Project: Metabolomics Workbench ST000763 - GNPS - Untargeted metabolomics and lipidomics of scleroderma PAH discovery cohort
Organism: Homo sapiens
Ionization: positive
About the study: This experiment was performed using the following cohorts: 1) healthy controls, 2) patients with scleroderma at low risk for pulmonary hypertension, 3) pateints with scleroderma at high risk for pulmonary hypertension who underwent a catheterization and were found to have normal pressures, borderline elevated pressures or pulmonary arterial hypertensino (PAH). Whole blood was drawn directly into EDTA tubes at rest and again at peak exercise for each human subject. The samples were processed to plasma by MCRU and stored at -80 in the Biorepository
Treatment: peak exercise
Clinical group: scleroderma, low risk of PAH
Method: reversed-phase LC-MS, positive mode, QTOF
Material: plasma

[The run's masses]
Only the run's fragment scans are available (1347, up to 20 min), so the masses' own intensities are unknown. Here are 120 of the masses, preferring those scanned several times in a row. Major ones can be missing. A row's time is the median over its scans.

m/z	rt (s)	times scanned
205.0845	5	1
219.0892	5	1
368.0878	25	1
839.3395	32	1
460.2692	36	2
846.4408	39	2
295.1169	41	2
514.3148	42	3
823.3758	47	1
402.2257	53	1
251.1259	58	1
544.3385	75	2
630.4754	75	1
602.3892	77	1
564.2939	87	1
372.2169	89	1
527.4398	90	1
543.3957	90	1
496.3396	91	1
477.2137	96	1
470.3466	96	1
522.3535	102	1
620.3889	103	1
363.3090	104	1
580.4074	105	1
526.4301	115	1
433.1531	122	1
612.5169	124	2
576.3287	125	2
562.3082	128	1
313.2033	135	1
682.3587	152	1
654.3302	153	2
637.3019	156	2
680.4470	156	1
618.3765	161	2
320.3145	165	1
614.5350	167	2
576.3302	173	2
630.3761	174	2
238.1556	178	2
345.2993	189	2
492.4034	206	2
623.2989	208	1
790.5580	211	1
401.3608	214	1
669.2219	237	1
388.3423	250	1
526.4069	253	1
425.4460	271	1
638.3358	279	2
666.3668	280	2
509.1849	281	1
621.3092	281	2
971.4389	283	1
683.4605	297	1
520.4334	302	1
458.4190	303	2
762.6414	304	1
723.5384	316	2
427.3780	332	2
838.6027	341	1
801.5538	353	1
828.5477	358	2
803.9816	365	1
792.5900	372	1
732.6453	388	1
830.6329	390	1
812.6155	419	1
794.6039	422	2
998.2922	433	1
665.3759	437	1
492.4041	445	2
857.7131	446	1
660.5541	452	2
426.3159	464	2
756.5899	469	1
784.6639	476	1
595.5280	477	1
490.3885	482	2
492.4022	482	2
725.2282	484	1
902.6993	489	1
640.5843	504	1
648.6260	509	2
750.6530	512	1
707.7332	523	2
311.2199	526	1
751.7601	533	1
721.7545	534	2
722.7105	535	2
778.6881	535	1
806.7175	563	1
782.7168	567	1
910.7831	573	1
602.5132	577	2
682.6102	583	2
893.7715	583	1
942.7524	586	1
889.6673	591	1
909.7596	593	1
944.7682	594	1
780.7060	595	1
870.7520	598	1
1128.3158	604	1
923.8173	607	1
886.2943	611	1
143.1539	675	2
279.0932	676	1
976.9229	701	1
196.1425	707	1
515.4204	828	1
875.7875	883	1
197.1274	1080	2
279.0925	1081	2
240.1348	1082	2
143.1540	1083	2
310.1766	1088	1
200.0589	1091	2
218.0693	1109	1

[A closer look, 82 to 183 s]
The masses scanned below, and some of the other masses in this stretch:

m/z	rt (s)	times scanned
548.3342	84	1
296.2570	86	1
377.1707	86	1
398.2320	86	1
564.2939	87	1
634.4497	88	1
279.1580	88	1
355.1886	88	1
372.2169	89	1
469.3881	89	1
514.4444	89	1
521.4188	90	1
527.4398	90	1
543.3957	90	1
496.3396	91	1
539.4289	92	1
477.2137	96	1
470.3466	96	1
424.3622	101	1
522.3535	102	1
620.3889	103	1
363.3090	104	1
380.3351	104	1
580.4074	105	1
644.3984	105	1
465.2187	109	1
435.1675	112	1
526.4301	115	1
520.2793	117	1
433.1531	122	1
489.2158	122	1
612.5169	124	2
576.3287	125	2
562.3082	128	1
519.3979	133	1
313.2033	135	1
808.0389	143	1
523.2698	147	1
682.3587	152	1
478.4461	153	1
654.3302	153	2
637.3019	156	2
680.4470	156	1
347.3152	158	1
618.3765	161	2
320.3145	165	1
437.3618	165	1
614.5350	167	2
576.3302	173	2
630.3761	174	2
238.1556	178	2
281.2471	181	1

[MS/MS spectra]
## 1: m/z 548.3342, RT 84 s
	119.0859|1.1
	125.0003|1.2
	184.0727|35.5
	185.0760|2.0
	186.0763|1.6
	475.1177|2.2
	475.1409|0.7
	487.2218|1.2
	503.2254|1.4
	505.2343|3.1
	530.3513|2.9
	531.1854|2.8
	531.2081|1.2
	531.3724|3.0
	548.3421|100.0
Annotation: Candidate ion formulas, none certain: C27H51NO8P+, score 0.10. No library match.

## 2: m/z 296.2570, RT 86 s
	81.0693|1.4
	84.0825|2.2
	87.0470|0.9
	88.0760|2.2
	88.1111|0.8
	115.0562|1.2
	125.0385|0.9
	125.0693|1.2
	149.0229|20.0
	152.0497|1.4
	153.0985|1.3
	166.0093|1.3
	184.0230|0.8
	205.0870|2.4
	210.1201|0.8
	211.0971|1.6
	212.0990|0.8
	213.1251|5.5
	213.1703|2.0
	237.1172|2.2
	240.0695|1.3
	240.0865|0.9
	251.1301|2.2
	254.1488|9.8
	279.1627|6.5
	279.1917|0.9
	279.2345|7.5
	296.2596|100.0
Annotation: Tentative composition C18H34NO2+. This scan alone may not settle the call.

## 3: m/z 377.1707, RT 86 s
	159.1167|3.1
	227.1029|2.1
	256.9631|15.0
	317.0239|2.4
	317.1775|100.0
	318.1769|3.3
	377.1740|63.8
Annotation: Likely formula C22H26O4 ([M+Na]+, ion C22H26NaO4+). Another ion of the same compound would help confirm this. (p = 0.88)

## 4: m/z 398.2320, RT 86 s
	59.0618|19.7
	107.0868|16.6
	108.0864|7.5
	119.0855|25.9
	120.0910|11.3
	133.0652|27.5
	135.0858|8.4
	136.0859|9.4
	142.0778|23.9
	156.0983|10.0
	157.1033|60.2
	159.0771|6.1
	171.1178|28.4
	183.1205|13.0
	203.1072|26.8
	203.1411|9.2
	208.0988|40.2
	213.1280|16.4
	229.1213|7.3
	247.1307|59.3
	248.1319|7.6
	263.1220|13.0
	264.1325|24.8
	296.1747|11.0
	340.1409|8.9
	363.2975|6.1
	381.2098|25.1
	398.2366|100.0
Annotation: Fragments with one fitting formula: 171.1178 C13H15+, 119.0855 C9H11+, 107.0868 C8H11+. No confident formula. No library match.

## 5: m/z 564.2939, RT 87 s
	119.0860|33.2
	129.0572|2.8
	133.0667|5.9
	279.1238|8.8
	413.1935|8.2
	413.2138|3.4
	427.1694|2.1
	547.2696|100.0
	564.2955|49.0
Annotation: Mass differences fit NH3 to 547.2696. Tentative composition C33H42NO7+. (p = 0.57)

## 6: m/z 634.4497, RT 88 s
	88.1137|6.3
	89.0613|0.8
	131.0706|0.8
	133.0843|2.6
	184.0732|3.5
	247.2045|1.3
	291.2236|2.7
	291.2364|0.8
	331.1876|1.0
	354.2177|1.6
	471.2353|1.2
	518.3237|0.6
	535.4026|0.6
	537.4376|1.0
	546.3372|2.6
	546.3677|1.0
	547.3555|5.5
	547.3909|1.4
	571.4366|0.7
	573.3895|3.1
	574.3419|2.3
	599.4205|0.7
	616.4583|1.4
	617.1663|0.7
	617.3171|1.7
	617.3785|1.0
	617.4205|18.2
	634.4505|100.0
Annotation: Ion formula C33H64NO10+; adduct and structure open. This scan alone may not settle the call.

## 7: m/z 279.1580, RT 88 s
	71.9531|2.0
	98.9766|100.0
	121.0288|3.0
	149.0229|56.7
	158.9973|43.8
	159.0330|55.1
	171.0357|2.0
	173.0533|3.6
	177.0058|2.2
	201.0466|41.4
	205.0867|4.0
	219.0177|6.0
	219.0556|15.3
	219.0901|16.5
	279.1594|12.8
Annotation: Reads as calcium adduct ion (CaC10H27N2O4+). (p = 0.73)

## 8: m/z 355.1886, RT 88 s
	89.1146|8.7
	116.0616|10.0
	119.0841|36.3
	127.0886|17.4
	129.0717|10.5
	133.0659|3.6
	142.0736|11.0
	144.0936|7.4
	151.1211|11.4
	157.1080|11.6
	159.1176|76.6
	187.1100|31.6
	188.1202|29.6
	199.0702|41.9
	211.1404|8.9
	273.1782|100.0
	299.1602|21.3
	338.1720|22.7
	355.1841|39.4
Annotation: Appears at about the same time as scan 3, and together they fit one molecule, C22H26O4, as [M+Na]+ there and [M+H]+ here. So this ion is probably C22H27O4+.

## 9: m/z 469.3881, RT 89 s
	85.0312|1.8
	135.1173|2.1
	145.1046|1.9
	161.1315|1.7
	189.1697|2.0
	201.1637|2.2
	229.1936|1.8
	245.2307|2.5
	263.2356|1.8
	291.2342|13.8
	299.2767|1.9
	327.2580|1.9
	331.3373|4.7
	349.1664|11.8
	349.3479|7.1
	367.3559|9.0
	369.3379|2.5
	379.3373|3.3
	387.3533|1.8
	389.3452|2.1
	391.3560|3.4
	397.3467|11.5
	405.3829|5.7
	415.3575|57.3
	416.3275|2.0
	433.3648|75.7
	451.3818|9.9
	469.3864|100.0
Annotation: Mass differences fit H2O to 451.3818, 3 H2O to 415.3575. No confident formula. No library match.

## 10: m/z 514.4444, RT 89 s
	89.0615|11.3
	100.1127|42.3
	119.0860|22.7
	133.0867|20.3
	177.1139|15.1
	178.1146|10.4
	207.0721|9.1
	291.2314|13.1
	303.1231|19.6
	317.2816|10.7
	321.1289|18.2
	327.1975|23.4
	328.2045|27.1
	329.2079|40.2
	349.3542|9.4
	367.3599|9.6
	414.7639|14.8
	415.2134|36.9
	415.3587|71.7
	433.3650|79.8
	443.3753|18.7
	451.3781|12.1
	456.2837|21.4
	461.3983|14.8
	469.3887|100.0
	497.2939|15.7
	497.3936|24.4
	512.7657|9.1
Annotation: Mass differences fit C2H7N to 469.3887. Fragments with one fitting formula: 133.0867 C6H13O3+, 119.0860 C9H11+, 100.1127 C6H14N+. Possible markers: 133.0867 (polyethylene glycol unit). No confident formula. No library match.

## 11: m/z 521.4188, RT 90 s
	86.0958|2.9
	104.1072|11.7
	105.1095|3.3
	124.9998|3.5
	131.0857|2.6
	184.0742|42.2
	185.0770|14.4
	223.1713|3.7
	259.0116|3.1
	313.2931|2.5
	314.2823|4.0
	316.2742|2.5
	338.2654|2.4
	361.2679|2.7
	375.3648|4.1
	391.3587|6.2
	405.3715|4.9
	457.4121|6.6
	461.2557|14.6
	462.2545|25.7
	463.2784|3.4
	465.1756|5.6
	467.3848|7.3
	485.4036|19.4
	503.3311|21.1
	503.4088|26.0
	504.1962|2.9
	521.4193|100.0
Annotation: Fragments with one fitting formula: 131.0857 C10H11+, 104.1072 C5H14NO+, 86.0958 C5H12N+. Possible markers: 104.1072 (choline). No confident formula. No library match.

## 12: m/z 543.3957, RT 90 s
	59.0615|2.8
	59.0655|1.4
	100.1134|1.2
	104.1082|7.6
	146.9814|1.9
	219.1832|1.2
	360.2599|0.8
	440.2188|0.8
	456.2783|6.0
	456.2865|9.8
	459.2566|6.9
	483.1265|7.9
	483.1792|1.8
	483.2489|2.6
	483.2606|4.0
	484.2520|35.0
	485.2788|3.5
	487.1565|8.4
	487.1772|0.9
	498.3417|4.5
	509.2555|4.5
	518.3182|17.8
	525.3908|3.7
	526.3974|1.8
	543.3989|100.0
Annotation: Mass differences fit C2H7N to 498.3417. Fragments with one fitting formula: 104.1082 C5H14NO+, 59.0615 C2H7N2+. Possible markers: 104.1082 (choline). No confident formula. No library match.

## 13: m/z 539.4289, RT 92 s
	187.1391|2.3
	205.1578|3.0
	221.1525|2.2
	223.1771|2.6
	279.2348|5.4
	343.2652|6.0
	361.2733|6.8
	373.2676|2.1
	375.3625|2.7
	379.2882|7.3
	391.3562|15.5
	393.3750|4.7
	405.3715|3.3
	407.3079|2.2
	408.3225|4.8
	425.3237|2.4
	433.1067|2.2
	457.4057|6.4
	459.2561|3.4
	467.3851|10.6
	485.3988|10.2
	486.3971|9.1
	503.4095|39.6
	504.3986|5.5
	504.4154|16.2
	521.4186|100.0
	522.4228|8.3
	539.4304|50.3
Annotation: Mass differences fit 2 H2O to 503.4095, 3 H2O to 485.3988. Peaks explained: 521.4186 C32H57O5+, 503.4095 C32H55O4+, 391.3562 C26H47O2+. Likely formula C32H58O6 ([M+H]+, ion C32H59O6+). (p = 0.71).
Structure candidates for C32H58O6 [M+H]+, most likely first: 13,20-dioxodotriacontanedioic acid, O=C(O)CCCCCCCCCCCC(=O)CCCCCCC(=O)CCCCCCCCCCCC(=O)O, p=11% | none of these, p=89%

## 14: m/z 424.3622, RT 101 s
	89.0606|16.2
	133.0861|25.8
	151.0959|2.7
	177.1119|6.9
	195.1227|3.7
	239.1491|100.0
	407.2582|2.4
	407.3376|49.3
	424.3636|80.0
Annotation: Mass differences fit NH3 to 407.3376. Assigned ions: 407.3376 C22H47O6+, 239.1491 C10H23O6+. Likely Laureth-5, CCCCCCCCCCCCOCCOCCOCCOCCOCCO or a close isomer (C22H46O6, [M+NH4]+). (p = 0.78) Likely class: Organooxygen compounds.

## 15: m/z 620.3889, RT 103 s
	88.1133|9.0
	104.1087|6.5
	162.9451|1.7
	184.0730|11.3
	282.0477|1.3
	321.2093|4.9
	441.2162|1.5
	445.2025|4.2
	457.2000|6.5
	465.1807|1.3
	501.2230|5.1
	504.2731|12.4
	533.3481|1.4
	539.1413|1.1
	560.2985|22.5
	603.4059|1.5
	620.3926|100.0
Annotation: Fragment formulas: 504.2731 C24H43NO8P+, 184.0730 C5H15NO4P+. Tentative composition C31H59NO9P+.

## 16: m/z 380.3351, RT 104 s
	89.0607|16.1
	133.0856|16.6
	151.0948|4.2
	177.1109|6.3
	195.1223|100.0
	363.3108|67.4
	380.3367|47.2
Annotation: Mass differences fit NH3 to 363.3108. Fragments: 363.3108 C20H43O5+, 195.1223 C8H19O5+. Likely 3,6,9,12-Tetraoxatetracosan-1-ol, CCCCCCCCCCCCOCCOCCOCCOCCO or a close isomer (C20H42O5, [M+NH4]+). (p = 0.79) Likely class: Organooxygen compounds.

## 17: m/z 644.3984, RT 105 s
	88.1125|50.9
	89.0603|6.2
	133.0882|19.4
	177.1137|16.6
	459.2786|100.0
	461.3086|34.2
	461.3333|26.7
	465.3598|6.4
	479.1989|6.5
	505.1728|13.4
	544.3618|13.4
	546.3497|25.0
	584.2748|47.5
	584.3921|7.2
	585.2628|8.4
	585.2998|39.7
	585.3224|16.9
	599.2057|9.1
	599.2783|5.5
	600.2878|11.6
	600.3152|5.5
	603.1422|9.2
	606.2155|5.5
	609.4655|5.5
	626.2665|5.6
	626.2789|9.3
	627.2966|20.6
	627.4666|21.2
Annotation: Fragments with one fitting formula: 89.0603 C4H9O2+, 88.1125 C5H14N+. No confident formula. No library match.

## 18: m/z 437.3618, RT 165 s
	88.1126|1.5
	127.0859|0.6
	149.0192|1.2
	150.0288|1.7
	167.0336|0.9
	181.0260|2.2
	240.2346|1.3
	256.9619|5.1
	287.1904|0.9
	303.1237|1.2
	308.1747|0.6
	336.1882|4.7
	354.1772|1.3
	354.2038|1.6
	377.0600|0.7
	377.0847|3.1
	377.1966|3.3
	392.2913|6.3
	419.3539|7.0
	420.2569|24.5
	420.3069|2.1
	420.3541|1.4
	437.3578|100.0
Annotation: Mass differences fit H2O to 419.3539. Fragments with one fitting formula: 88.1126 C5H14N+. No confident formula. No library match.

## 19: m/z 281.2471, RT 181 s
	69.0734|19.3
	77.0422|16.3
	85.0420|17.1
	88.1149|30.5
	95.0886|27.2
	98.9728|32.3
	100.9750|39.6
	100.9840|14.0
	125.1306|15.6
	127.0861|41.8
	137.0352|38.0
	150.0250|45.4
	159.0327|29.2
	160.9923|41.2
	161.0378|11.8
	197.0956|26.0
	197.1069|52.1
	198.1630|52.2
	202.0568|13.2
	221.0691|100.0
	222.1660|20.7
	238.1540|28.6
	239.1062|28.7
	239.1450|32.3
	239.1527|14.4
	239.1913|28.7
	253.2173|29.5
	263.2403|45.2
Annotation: Mass differences fit C2H4 to 253.2173. Tentative composition C18H33O2+.

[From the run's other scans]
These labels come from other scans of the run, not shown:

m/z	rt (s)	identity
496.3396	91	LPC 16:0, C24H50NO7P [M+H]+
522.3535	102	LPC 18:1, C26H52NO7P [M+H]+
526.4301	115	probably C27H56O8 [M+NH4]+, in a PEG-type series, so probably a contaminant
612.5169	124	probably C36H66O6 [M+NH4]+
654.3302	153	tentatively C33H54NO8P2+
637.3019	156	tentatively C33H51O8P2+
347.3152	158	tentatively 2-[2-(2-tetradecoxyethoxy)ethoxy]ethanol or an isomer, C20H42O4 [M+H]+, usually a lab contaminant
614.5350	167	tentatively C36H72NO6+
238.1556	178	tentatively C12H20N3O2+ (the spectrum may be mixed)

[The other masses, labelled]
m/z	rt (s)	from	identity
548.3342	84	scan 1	unknown
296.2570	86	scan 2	tentatively C18H34NO2+
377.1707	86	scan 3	probably C22H26O4 [M+Na]+
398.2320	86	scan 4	unknown
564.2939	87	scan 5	tentatively C33H42NO7+
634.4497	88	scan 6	probably C33H64NO10+
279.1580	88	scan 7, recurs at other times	probably a calcium adduct ion (perhaps background, or a peak's tail)
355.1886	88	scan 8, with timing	probably [M+H]+ of the molecule that gives 377.1707 (C22H26O4)
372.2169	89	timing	probably [M+NH4]+ of the molecule that gives 377.1707 (C22H26O4)
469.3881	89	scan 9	unknown
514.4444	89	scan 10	unknown
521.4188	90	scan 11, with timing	probably [M+H-H2O]+ of the molecule that gives 539.4289 (C32H58O6)
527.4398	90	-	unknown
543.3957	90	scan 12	unknown
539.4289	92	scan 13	probably C32H58O6 [M+H]+
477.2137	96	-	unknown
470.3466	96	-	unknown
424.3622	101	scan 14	likely Laureth-5 or an isomer, C22H46O6 [M+NH4]+, usually a lab contaminant
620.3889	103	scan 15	tentatively C31H59NO9P+
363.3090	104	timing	probably [M+H]+ of the molecule that gives 380.3351 (likely 3,6,9,12-Tetraoxatetracosan-1-ol or an isomer), usually a lab contaminant
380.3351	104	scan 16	likely 3,6,9,12-Tetraoxatetracosan-1-ol or an isomer, C20H42O5 [M+NH4]+, usually a lab contaminant
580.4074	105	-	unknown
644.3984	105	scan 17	unknown
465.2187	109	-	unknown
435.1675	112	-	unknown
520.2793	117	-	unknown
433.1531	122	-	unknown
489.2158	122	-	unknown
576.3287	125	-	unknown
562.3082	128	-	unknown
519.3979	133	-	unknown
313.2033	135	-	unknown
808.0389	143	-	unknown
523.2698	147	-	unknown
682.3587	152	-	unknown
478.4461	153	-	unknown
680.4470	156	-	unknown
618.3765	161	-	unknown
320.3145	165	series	likely an ethoxylated polymer, one of a series 44.026 Da apart in neutral mass
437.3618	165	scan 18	unknown
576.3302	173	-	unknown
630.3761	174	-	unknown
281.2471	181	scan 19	tentatively C18H33O2+

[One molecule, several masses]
- At 86 s, 3 masses probably come from one molecule, C22H26O4: 377.1707 [M+Na]+, 355.1886 [M+H]+ and 372.2169 [M+NH4]+.
- At 92 s, 2 masses probably come from one molecule, C32H58O6: 539.4289 [M+H]+ and 521.4188 [M+H-H2O]+.
- At 104 s, 2 masses probably come from one molecule, likely 3,6,9,12-Tetraoxatetracosan-1-ol or an isomer (C20H42O5), usually a lab contaminant: 380.3351 [M+NH4]+ and 363.3090 [M+H]+.